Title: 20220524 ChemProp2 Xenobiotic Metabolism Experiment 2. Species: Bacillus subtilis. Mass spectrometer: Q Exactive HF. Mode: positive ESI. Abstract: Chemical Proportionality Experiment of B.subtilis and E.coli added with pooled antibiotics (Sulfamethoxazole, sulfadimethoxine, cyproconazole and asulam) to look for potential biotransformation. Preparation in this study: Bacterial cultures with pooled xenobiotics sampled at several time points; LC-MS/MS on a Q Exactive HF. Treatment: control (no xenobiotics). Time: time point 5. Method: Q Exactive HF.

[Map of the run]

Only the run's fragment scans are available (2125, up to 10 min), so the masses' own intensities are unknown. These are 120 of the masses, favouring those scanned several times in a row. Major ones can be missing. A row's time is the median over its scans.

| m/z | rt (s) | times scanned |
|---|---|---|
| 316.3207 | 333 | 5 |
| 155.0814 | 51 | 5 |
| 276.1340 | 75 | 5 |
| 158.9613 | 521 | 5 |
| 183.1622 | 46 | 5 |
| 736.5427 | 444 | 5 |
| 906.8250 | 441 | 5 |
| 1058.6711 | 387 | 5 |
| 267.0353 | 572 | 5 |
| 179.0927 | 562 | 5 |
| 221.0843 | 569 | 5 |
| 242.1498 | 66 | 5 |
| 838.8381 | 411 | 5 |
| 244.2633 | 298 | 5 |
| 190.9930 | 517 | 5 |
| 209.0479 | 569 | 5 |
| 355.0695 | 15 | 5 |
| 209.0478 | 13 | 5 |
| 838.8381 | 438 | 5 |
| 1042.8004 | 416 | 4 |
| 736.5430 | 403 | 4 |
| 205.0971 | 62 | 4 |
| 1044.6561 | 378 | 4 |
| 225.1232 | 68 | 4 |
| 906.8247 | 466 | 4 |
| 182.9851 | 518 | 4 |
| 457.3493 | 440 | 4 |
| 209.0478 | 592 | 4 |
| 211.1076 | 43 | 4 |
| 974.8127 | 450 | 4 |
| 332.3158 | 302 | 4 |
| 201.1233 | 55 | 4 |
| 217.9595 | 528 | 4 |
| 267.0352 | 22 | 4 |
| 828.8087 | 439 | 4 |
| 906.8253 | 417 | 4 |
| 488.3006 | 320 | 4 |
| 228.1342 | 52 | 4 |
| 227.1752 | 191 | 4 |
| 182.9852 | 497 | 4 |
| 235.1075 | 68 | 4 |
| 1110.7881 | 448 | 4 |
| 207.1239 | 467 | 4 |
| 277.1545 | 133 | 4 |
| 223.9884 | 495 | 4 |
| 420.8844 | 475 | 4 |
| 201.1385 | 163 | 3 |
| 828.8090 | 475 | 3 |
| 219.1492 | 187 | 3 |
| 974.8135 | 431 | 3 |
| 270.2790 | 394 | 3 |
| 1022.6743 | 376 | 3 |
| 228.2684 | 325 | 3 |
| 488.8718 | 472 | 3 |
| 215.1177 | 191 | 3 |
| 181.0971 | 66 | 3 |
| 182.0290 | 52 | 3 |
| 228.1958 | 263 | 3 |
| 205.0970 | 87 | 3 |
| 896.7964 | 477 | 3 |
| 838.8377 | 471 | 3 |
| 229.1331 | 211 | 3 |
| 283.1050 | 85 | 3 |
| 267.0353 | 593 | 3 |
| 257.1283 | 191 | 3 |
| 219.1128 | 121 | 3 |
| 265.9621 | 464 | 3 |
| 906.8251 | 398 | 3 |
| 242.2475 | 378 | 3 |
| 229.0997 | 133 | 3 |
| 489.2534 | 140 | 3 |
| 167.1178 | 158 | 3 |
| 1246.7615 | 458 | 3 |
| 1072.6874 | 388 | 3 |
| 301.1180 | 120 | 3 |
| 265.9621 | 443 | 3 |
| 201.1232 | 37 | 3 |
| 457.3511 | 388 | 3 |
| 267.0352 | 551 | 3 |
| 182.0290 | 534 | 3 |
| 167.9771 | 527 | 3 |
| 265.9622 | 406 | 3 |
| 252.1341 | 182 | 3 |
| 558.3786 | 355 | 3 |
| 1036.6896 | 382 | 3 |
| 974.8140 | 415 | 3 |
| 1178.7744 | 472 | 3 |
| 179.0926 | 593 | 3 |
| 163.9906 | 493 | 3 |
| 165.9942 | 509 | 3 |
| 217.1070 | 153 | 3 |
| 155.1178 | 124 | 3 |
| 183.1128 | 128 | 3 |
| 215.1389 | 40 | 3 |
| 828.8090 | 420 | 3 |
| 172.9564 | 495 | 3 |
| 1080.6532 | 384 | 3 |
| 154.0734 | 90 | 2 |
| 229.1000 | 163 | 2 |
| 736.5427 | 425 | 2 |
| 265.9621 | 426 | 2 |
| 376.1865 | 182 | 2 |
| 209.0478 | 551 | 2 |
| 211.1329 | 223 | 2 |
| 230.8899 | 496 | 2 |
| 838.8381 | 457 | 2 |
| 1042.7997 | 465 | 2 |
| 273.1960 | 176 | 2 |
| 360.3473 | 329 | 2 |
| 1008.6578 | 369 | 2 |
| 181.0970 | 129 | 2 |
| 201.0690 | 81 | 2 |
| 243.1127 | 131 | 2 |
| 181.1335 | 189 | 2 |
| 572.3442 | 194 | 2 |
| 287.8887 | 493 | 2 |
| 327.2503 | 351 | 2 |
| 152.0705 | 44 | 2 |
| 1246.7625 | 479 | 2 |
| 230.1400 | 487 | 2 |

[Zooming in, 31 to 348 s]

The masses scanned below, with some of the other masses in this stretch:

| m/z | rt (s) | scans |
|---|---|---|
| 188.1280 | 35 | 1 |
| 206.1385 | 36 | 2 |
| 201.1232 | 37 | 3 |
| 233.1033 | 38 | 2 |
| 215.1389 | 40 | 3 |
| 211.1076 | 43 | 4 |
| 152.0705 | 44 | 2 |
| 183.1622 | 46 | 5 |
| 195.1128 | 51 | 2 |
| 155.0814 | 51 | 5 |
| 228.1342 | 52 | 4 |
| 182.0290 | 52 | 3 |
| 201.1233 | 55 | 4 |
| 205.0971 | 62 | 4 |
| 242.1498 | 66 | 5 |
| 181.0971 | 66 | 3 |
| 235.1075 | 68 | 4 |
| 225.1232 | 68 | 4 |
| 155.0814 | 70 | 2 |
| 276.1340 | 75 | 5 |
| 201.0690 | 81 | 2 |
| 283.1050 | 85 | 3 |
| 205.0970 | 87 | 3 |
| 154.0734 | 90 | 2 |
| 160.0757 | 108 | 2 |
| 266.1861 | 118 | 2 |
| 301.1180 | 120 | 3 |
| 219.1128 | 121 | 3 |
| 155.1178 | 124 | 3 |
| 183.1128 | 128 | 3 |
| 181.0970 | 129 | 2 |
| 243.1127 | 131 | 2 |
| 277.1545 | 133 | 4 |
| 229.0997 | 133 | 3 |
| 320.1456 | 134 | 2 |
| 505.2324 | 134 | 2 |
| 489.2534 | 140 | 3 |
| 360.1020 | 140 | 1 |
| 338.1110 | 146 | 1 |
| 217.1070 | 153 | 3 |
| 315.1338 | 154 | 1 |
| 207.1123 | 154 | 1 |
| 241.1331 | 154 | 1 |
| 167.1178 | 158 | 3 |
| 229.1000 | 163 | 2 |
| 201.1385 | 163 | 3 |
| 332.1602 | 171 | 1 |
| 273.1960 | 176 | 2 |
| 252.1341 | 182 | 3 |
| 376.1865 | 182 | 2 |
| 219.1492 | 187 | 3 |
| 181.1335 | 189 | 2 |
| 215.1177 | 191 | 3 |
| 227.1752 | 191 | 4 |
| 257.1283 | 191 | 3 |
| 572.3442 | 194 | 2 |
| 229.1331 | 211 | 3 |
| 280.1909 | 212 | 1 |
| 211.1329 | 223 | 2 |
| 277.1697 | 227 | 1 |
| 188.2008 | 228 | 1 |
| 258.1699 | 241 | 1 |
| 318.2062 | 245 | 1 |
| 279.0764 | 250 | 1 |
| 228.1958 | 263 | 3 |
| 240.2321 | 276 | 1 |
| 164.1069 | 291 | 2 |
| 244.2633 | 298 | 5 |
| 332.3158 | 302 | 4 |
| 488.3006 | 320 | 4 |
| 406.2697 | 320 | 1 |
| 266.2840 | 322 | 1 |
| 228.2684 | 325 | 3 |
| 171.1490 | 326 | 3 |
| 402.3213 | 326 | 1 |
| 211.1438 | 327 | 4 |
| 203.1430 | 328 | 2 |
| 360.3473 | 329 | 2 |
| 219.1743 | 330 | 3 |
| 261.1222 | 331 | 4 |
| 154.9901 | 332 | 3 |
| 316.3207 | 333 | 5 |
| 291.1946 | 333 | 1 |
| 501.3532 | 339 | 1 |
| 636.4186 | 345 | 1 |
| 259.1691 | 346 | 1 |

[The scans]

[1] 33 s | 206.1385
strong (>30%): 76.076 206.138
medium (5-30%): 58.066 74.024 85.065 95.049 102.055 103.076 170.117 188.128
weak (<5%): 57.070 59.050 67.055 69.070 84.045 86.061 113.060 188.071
Putatively Dexpanthenol (C9H19NO4, [M+H]+): CC(C)(CO)C(O)C(=O)NCCCO.
Annotated peaks:
206.138 = C9H20NO4+ precursor
188.128 = C9H18NO3+ loss of H2O
170.117 = C9H16NO2+ loss of 2 H2O
103.076 = C5H11O2+ (*C(O)C(C)(C)CO)
102.055 = C4H8NO2+ (*C(=O)NCCCO)
95.049 = C6H7O+
85.065 = C5H9O+
84.045 = C4H6NO+
76.076 = C3H10NO+
74.024 = C2H4NO2+
69.070 = C5H9+
67.055 = C5H7+
59.050 = C3H7O+
58.066 = C3H8N+
57.070 = C4H9+

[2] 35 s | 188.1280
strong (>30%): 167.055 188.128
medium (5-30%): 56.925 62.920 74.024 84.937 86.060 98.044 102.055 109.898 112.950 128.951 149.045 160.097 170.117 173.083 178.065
Appears at about the same time as scan 1, and together they fit one molecule, C9H19NO4, as [M+H]+ there and [M+H-H2O]+ here. That would make the ion C9H18NO3+.

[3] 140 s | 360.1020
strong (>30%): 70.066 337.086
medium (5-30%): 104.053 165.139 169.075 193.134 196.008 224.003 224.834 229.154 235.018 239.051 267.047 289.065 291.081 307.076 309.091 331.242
Low-mass fragments fit 70.066 C4H8N+. Commonly read as 70.066 (proline immonium), though other structures fit. Formula: undetermined. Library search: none.

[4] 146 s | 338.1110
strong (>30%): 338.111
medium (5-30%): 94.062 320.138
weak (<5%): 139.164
Ion formula C16H17N3NaO4+; adduct and structure open. This ion alone may not settle the call.

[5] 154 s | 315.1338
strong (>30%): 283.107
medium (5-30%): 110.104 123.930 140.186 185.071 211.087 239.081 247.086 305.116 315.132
Likely formula C17H18N2O4 ([M+H]+, ion C17H19N2O4+). (p = 0.96).
Annotated peaks:
315.132 = C17H19N2O4+ precursor
283.107 = C16H15N2O3+ loss of CH4O
247.086 = C16H11N2O+
239.081 = C14H11N2O2+ loss of C3H8O2
211.087 = C13H11N2O+
185.071 = C11H9N2O+
Ranked candidates for C17H18N2O4 [M+H]+:
0.18 COC(CC(=O)c1nccc2c1[nH]c1ccccc12)C(O)CO (in silico)
0.82 other

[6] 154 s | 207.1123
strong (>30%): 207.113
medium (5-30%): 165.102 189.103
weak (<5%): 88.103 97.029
Best ion formula, uncertain: C11H15N2O2+. Possibly formed in the source. (p = 0.77).
Annotated peaks:
207.113 = C11H15N2O2+ precursor
189.103 = C11H13N2O+ loss of H2O
165.102 = C9H13N2O+ loss of C2H2O
97.029 = C5H5O2+

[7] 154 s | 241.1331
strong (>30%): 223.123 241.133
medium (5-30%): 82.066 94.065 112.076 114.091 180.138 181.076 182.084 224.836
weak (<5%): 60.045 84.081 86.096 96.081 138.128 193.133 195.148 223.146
Likely formula C15H16N2O ([M+H]+, ion C15H17N2O+). (p = 0.85).
Annotated peaks:
241.133 = C15H17N2O+ precursor
223.123 = C15H15N2+ loss of H2O
182.084 = C12H10N2+•
181.076 = C12H9N2+ loss of C3H8O
114.091 = C6H12NO+
112.076 = C6H10NO+
96.081 = C6H10N+
94.065 = C6H8N+
86.096 = C5H12N+
84.081 = C5H10N+
82.066 = C5H8N+
60.045 = C2H6NO+
Ranked candidates for C15H16N2O [M+H]+:
0.22 4-(9H-pyrido[3,4-b]indol-1-yl)butan-1-ol, OCCCCc1nccc2c1[nH]c1ccccc12
0.03 CC(O)CCc1nccc2c1[nH]c1ccccc12 (in silico)
0.03 2-methyl-3-(9H-pyrido[3,4-b]indol-1-yl)propan-1-ol, CC(CO)Cc1nccc2c1[nH]c1ccccc12
0.72 other

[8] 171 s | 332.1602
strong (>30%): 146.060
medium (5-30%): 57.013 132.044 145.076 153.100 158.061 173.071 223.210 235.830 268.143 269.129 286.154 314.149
Likely formula C17H21N3O4 ([M+H]+, ion C17H22N3O4+). (p = 0.95).
Annotated peaks:
269.129 = C16H17N2O2+ loss of CH5NO2
173.071 = C10H9N2O+
158.061 = C10H8NO+
146.060 = C9H8NO+
145.076 = C9H9N2+
132.044 = C8H6NO+
Ranked candidates for C17H21N3O4 [M+H]+:
0.06 CC(C)CC1NC(=O)C2CC3(O)c4ccccc4NC3ON2C1=O (in silico)
0.05 CC(C)CC1NC(=O)C2(O)CC3(O)c4ccccc4NC3N2C1=O (in silico)
0.89 other

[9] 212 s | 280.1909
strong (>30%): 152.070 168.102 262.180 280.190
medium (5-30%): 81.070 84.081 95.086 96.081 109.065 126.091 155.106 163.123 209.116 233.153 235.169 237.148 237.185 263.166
Likely formula C16H25NO3 ([M+H]+, ion C16H26NO3+). (p = 0.95).
Annotated peaks:
280.190 = C16H26NO3+ precursor
262.180 = C16H24NO2+ loss of H2O
237.185 = C15H25O2+ loss of HNCO
235.169 = C15H23O2+ loss of CH3NO
233.153 = C15H21O2+ loss of CH5NO
168.102 = C9H14NO2+
155.106 = C9H15O2+
152.070 = C8H10NO2+
126.091 = C7H12NO+
109.065 = C7H9O+
96.081 = C6H10N+
95.086 = C7H11+
84.081 = C5H10N+
81.070 = C6H9+

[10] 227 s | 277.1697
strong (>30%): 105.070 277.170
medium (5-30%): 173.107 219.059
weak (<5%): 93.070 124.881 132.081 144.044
Ion formula C19H21N2+; adduct and structure open. (p = 0.99).
Annotated peaks:
277.170 = C19H21N2+ precursor
173.107 = C11H13N2+
105.070 = C8H9+

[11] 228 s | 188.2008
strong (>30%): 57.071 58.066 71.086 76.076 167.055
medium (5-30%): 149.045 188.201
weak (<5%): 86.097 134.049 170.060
Likely formula C11H25NO ([M+H]+, ion C11H26NO+). (p = 0.99).
Annotated peaks:
188.201 = C11H26NO+ precursor
76.076 = C3H10NO+
71.086 = C5H11+
58.066 = C3H8N+
57.071 = C4H9+
Ranked candidates for C11H25NO [M+H]+:
0.26 CCCCC(CC)COCCCN
0.12 3-(octan-3-ylamino)propan-1-ol, CCCCCC(CC)NCCCO
0.09 CCCCCC(CC)NCC(C)O (in silico)
0.53 other

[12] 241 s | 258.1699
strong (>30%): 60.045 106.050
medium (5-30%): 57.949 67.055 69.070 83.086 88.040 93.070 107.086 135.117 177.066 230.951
Ion formula C13H24NO4+; adduct and structure open. (p = 1.00).
Annotated peaks:
135.117 = C10H15+
107.086 = C8H11+
106.050 = C3H8NO3+
93.070 = C7H9+
88.040 = C3H6NO2+
83.086 = C6H11+
69.070 = C5H9+
67.055 = C5H7+
60.045 = C2H6NO+

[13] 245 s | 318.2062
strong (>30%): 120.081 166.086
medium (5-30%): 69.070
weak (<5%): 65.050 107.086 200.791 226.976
Ion formula C19H28NO3+; adduct and structure open. (p = 1.00).
Annotated peaks:
166.086 = C9H12NO2+
120.081 = C8H10N+
69.070 = C5H9+

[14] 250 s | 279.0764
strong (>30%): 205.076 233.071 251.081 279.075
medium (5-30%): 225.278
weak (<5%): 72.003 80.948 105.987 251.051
Likely formula C16H10N2O3 ([M+H]+, ion C16H11N2O3+). (p = 0.98).
Annotated peaks:
279.075 = C16H11N2O3+ precursor
251.081 = C15H11N2O2+ loss of CO
233.071 = C15H9N2O+ loss of CH2O2
205.076 = C14H9N2+ loss of C2H2O3
Ranked candidates for C16H10N2O3 [M+H]+:
0.24 1-(furan-3-yl)-9H-pyrido[3,4-b]indole-3-carboxylic acid, O=C(O)c1cc2c([nH]c3ccccc32)c(-c2ccoc2)n1
0.23 Dehydroxymethylflazine, O=C(O)c1cc2c([nH]c3ccccc32)c(-c2ccco2)n1
0.04 O=C(O)C(=O)c1c[nH]c2c1ccc1c3ccccc3[nH]c12
0.03 11-oxo-5,10-dihydroindolo[3,2-b]quinoline-9-carboxylic acid, O=C(O)c1cccc2c1[nH]c1c(=O)c3ccccc3[nH]c12
0.46 other

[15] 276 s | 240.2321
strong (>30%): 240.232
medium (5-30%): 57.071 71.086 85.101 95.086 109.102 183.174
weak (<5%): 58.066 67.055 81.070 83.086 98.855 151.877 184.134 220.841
Ion formula C15H30NO+; adduct and structure open. (p = 1.00).
Annotated peaks:
240.232 = C15H30NO+ precursor
183.174 = C12H23O+ loss of C3H7N
109.102 = C8H13+
95.086 = C7H11+
85.101 = C6H13+
83.086 = C6H11+
81.070 = C6H9+
71.086 = C5H11+
67.055 = C5H7+
58.066 = C3H8N+
57.071 = C4H9+
Ranked candidates for C15H31NO2 [M+H-H2O]+:
0.15 Lauric isopropanolamide, CCCCCCCCCCCC(=O)NCC(C)O
0.08 N-(3-hydroxypropyl)dodecanamide, CCCCCCCCCCCC(=O)NCCCO
0.77 other

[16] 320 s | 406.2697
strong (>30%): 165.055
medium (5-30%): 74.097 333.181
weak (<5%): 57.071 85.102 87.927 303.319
Best ion formula, uncertain: C22H36N3O4+. (p = 0.64).
Annotated peaks:
333.181 = C18H25N2O4+ loss of C4H11N
165.055 = C9H9O3+
74.097 = C4H12N+

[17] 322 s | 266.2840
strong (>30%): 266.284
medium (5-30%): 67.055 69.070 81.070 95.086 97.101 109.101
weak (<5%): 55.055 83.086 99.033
Ion formula C18H36N+; adduct and structure open. (p = 1.00).
Annotated peaks:
266.284 = C18H36N+ precursor
109.101 = C8H13+
97.101 = C7H13+
95.086 = C7H11+
83.086 = C6H11+
81.070 = C6H9+
69.070 = C5H9+
67.055 = C5H7+
55.055 = C4H7+

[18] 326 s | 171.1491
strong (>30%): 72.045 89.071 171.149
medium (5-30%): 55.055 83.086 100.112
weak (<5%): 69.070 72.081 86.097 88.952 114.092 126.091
Likely formula C9H18N2O ([M+H]+, ion C9H19N2O+). (p = 0.90).
Annotated peaks:
171.149 = C9H19N2O+ precursor
100.112 = C6H14N+ loss of C3H5NO
89.071 = C3H9N2O+ loss of C6H10
83.086 = C6H11+ loss of C3H8N2O
72.045 = C3H6NO+ loss of C6H13N
55.055 = C4H7+
Ranked candidates for C9H18N2O [M+H]+:
0.28 3-Cyclohexyl-1,1-dimethylurea, CN(C)C(=O)NC1CCCCC1
0.72 other

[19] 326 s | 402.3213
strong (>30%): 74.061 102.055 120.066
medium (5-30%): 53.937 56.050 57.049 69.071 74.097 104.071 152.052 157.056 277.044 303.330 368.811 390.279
Likely formula C22H43NO5 ([M+H]+, ion C22H44NO5+). (p = 0.94).
Annotated peaks:
120.066 = C4H10NO3+
104.071 = C4H10NO2+
102.055 = C4H8NO2+
74.097 = C4H12N+
74.061 = C3H8NO+
69.071 = C5H9+
56.050 = C3H6N+
Ranked candidates for C22H43NO5 [M+H]+:
0.17 CCCCCCC(O)CCCCCCCCCCC(=O)NC(C(=O)O)C(C)O (in silico)
0.03 CCCCCCC(O)CCCCCCCCCCC(=O)NC(CCO)C(=O)O (in silico)
0.80 other

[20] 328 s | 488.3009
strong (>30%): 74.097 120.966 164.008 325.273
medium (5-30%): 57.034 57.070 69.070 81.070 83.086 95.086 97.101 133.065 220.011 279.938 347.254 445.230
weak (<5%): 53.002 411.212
Best ion formula, uncertain: C28H42NO6+. A better scan would help confirm this. (p = 0.76).
Annotated peaks:
325.273 = C20H37O3+
133.065 = C9H9O+
97.101 = C7H13+
95.086 = C7H11+
83.086 = C6H11+
81.070 = C6H9+
74.097 = C4H12N+
69.070 = C5H9+
57.070 = C4H9+
57.034 = C3H5O+
53.002 = C3HO+

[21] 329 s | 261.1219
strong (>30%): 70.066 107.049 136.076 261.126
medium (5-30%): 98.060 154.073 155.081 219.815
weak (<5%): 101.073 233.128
Low-mass fragments fit 155.081 C7H11N2O2+, 136.076 C8H10NO+, 107.049 C7H7O+, 98.060 C5H8NO+, 70.066 C4H8N+. Commonly read as 136.076 (tyrosine immonium), 70.066 (proline immonium), though other structures fit. Formula: undetermined. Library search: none.

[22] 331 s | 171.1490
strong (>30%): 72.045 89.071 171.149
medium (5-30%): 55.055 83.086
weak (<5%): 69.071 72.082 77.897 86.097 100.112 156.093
Likely formula C9H18N2O ([M+H]+, ion C9H19N2O+). (p = 0.90).
Annotated peaks:
171.149 = C9H19N2O+ precursor
89.071 = C3H9N2O+ loss of C6H10
83.086 = C6H11+ loss of C3H8N2O
72.045 = C3H6NO+ loss of C6H13N
55.055 = C4H7+
Ranked candidates for C9H18N2O [M+H]+:
0.28 3-Cyclohexyl-1,1-dimethylurea, CN(C)C(=O)NC1CCCCC1
0.72 other

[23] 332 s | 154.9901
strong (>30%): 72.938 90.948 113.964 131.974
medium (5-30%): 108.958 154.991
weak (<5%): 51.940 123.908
Likely inorganic or metal-containing ion. (p = 0.80)

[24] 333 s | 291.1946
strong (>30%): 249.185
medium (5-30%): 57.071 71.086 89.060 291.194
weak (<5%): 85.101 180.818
Ion formula C18H27O3+; adduct and structure open. (p = 0.98).
Annotated peaks:
291.194 = C18H27O3+ precursor
249.185 = C16H25O2+ loss of C2H2O
71.086 = C5H11+
57.071 = C4H9+

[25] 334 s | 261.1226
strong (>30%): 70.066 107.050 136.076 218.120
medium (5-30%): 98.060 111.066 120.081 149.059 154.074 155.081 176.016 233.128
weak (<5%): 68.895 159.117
Low-mass fragments fit 136.076 C8H10NO+, 120.081 C8H10N+, 107.050 C7H7O+, 98.060 C5H8NO+. Commonly read as 136.076 (tyrosine immonium), though other structures fit. Formula: undetermined. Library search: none.

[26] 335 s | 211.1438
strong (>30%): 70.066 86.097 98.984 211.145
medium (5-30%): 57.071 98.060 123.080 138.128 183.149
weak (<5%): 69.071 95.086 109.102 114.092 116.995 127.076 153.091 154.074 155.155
Ion formula C11H19N2O2+; adduct and structure open. (p = 1.00).
Annotated peaks:
211.145 = C11H19N2O2+ precursor
183.149 = C10H19N2O+ loss of CO
155.155 = C9H19N2+ loss of C2O2
153.091 = C9H13O2+ loss of C2H6N2
138.128 = C9H16N+ loss of C2H3NO2
123.080 = C8H11O+ loss of C3H8N2O
114.092 = C6H12NO+ loss of C5H7NO
98.060 = C5H8NO+
86.097 = C5H12N+
70.066 = C4H8N+
57.071 = C4H9+

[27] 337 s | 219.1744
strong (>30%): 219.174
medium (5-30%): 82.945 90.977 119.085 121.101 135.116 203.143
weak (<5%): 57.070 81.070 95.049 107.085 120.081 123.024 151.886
Low-mass fragments fit 121.101 C9H13+, 107.085 C8H11+, 95.049 C6H7O+, 81.070 C6H9+. Formula: undetermined. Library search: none.

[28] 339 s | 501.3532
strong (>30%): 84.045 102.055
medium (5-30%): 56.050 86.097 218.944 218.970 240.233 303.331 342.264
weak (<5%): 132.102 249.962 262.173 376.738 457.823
Likely formula C26H48N2O7 ([M+H]+, ion C26H49N2O7+). (p = 0.95).
Annotated peaks:
342.264 = C19H36NO4+
240.233 = C15H30NO+
132.102 = C6H14NO2+
102.055 = C4H8NO2+
86.097 = C5H12N+
84.045 = C4H6NO+
56.050 = C3H6N+

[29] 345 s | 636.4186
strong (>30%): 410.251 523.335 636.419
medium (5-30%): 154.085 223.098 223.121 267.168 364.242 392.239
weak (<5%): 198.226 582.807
Likely formula C32H59N3O8 ([M+Na]+, ion C32H59N3NaO8+). (p = 0.97).
Annotated peaks:
636.419 = C32H59N3NaO8+ precursor
523.335 = C26H48N2NaO7+
392.239 = C17H34N3O7+
267.168 = C12H24N2NaO3+
154.085 = C6H13NNaO2+

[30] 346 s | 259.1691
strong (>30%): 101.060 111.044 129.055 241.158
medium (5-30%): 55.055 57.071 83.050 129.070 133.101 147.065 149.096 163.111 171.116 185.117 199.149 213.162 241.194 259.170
Ion formula C17H23O2+; adduct and structure open. (p = 0.99).
Annotated peaks:
259.170 = C17H23O2+ precursor
241.158 = C17H21O+ loss of H2O
199.149 = C15H19+ loss of C2H4O2
171.116 = C13H15+ loss of C4H8O2
163.111 = C11H15O+ loss of C6H8O
149.096 = C10H13O+
133.101 = C10H13+
129.070 = C10H9+
111.044 = C6H7O2+
101.060 = C5H9O2+
83.050 = C5H7O+
57.071 = C4H9+
55.055 = C4H7+
Ranked candidates for C17H22O2 [M+H]+:
0.07 Cicutoxin, CCCC(O)C=CC=CC=CC#CC#CCCCO
0.93 other

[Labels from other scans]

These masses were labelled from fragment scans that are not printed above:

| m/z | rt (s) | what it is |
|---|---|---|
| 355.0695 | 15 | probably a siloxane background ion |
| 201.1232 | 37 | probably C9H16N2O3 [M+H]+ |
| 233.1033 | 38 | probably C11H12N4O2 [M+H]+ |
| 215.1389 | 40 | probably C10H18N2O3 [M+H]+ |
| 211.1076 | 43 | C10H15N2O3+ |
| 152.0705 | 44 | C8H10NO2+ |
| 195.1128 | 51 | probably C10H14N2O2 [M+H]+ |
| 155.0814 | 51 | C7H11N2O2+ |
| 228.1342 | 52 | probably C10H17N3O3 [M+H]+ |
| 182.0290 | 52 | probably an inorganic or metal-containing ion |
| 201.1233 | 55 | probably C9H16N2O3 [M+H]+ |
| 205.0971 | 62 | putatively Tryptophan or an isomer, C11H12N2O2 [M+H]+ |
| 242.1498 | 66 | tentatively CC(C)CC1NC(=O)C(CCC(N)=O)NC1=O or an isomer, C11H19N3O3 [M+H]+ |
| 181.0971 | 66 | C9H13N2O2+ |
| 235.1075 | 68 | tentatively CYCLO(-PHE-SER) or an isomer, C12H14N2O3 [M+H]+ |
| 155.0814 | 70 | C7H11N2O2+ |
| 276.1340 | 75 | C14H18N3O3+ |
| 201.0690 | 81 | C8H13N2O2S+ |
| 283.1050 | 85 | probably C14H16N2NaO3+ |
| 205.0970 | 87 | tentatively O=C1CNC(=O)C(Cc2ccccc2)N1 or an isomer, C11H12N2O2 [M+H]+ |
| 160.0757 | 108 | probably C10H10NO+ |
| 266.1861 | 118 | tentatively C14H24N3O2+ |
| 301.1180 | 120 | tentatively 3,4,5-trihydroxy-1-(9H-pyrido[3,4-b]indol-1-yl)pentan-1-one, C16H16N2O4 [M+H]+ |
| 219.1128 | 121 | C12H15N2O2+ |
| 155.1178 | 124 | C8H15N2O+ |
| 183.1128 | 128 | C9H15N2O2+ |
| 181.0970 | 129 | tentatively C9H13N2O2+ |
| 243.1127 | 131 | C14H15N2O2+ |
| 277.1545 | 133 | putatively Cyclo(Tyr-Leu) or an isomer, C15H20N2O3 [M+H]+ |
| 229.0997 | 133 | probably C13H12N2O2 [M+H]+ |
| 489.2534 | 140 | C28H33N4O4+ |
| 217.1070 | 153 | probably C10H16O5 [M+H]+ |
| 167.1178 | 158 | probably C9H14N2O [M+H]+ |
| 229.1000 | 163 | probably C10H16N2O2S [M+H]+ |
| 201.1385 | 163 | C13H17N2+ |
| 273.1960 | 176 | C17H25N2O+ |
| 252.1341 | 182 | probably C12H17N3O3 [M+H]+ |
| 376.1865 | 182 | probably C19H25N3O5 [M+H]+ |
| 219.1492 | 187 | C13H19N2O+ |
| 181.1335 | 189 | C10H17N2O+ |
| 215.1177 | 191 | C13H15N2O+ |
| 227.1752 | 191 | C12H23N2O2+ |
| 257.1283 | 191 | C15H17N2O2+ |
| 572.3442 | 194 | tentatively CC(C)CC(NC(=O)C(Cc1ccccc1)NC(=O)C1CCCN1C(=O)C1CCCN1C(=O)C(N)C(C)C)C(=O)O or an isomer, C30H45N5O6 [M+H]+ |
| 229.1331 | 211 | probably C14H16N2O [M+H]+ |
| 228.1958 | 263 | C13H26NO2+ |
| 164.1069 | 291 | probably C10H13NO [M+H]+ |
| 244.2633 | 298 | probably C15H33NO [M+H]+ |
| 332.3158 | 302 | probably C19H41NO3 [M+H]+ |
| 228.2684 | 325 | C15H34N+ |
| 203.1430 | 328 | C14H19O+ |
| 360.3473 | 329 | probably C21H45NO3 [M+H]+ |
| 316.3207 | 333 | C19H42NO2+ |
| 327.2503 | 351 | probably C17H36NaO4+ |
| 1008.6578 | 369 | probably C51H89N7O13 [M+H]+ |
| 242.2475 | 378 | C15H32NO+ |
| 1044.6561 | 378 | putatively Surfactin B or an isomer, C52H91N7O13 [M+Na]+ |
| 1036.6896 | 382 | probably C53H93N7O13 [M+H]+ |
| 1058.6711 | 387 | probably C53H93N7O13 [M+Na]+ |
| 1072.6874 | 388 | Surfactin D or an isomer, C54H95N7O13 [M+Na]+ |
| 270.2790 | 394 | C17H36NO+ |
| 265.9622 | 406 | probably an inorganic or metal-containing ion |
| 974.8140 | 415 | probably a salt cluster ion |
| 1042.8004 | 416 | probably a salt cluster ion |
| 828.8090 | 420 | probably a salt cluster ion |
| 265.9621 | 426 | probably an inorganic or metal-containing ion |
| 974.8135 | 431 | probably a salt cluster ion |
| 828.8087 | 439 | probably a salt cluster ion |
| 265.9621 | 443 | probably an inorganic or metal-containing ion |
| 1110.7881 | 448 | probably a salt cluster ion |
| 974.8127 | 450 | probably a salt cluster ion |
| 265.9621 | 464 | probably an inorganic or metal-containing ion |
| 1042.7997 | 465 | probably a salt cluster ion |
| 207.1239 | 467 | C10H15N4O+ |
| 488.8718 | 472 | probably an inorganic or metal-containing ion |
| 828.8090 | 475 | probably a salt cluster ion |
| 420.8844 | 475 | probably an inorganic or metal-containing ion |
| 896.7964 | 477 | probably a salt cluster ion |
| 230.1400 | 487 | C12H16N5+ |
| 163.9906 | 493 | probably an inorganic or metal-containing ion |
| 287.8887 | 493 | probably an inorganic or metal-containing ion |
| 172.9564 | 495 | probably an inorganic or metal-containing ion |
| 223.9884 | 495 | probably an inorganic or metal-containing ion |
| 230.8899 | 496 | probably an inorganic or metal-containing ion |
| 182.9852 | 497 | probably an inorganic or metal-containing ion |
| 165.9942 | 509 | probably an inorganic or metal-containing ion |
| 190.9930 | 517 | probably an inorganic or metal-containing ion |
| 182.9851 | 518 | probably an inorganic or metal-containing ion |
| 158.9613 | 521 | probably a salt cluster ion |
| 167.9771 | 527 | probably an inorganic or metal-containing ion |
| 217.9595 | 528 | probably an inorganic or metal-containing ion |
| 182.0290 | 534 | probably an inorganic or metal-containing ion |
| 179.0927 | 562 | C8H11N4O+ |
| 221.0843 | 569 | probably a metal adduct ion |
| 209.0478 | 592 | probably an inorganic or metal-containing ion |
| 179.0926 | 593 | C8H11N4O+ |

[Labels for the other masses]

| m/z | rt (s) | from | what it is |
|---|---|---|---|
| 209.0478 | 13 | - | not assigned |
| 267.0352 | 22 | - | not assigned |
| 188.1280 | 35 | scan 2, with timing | probably [M+H-H2O]+ of the molecule that gives 206.1385 (putatively Dexpanthenol) |
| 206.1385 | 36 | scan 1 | putatively Dexpanthenol, C9H19NO4 [M+H]+ |
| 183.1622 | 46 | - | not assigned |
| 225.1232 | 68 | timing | probably [M+H-NH3]+ of the molecule that gives 242.1498 (tentatively CC(C)CC1NC(=O)C(CCC(N)=O)NC1=O or an isomer) |
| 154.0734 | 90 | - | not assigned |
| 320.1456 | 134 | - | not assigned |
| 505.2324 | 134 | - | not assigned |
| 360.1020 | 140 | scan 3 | not assigned |
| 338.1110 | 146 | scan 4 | probably C16H17N3NaO4+ |
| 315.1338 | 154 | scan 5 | probably C17H18N2O4 [M+H]+ |
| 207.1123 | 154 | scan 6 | tentatively C11H15N2O2+ |
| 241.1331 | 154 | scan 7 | probably C15H16N2O [M+H]+ |
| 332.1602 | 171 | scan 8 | probably C17H21N3O4 [M+H]+ |
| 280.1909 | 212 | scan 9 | probably C16H25NO3 [M+H]+ |
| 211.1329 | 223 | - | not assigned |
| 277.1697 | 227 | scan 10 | C19H21N2+ |
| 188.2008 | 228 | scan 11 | probably C11H25NO [M+H]+ |
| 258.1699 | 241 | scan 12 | C13H24NO4+ |
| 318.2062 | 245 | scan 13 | C19H28NO3+ |
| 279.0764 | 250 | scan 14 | probably C16H10N2O3 [M+H]+ |
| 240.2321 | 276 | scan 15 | C15H30NO+ |
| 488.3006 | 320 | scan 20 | tentatively C28H42NO6+ |
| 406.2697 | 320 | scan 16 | tentatively C22H36N3O4+ |
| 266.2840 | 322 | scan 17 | C18H36N+ |
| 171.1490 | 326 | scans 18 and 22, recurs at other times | probably C9H18N2O [M+H]+ (perhaps background, or a peak's tail) |
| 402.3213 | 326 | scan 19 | probably C22H43NO5 [M+H]+ |
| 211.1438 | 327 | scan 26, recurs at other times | C11H19N2O2+ (perhaps background, or a peak's tail) |
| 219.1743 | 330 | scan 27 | not assigned |
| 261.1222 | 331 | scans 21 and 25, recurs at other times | not assigned (perhaps background, or a peak's tail) |
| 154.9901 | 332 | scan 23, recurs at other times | probably an inorganic or metal-containing ion (perhaps background, or a peak's tail) |
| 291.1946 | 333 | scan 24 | C18H27O3+ |
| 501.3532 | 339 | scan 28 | probably C26H48N2O7 [M+H]+ |
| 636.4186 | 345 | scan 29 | probably C32H59N3O8 [M+Na]+ |
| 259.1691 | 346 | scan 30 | C17H23O2+ |
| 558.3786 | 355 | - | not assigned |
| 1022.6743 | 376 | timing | probably [M+H]+ of the molecule that gives 1044.6561 (putatively Surfactin B or an isomer) |
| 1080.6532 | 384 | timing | probably [M+2Na-H]+ of the molecule that gives 1036.6896 (C53H93N7O13) |
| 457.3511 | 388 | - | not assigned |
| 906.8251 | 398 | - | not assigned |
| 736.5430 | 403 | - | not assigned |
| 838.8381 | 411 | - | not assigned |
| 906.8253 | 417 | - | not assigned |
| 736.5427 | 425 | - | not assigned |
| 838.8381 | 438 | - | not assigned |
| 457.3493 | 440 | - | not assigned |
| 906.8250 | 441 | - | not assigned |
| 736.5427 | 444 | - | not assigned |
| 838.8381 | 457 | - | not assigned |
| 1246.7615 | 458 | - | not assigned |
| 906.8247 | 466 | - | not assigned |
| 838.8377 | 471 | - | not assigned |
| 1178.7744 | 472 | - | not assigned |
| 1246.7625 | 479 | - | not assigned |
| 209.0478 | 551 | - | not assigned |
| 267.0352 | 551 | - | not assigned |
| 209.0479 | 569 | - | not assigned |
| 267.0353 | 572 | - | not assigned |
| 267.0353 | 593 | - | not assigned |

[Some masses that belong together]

- At 36 s, 2 masses probably come from one molecule, putatively Dexpanthenol (C9H19NO4): 206.1385 [M+H]+ and 188.1280 [M+H-H2O]+.
- At 66 s, 2 masses probably come from one molecule, tentatively CC(C)CC1NC(=O)C(CCC(N)=O)NC1=O or an isomer (C11H19N3O3): 242.1498 [M+H]+ and 225.1232 [M+H-NH3]+.
- At 378 s, 2 masses probably come from one molecule, putatively Surfactin B or an isomer (C52H91N7O13): 1044.6561 [M+Na]+ and 1022.6743 [M+H]+.
- At 382 s, 2 masses probably come from one molecule, C53H93N7O13: 1036.6896 [M+H]+ and 1080.6532 [M+2Na-H]+.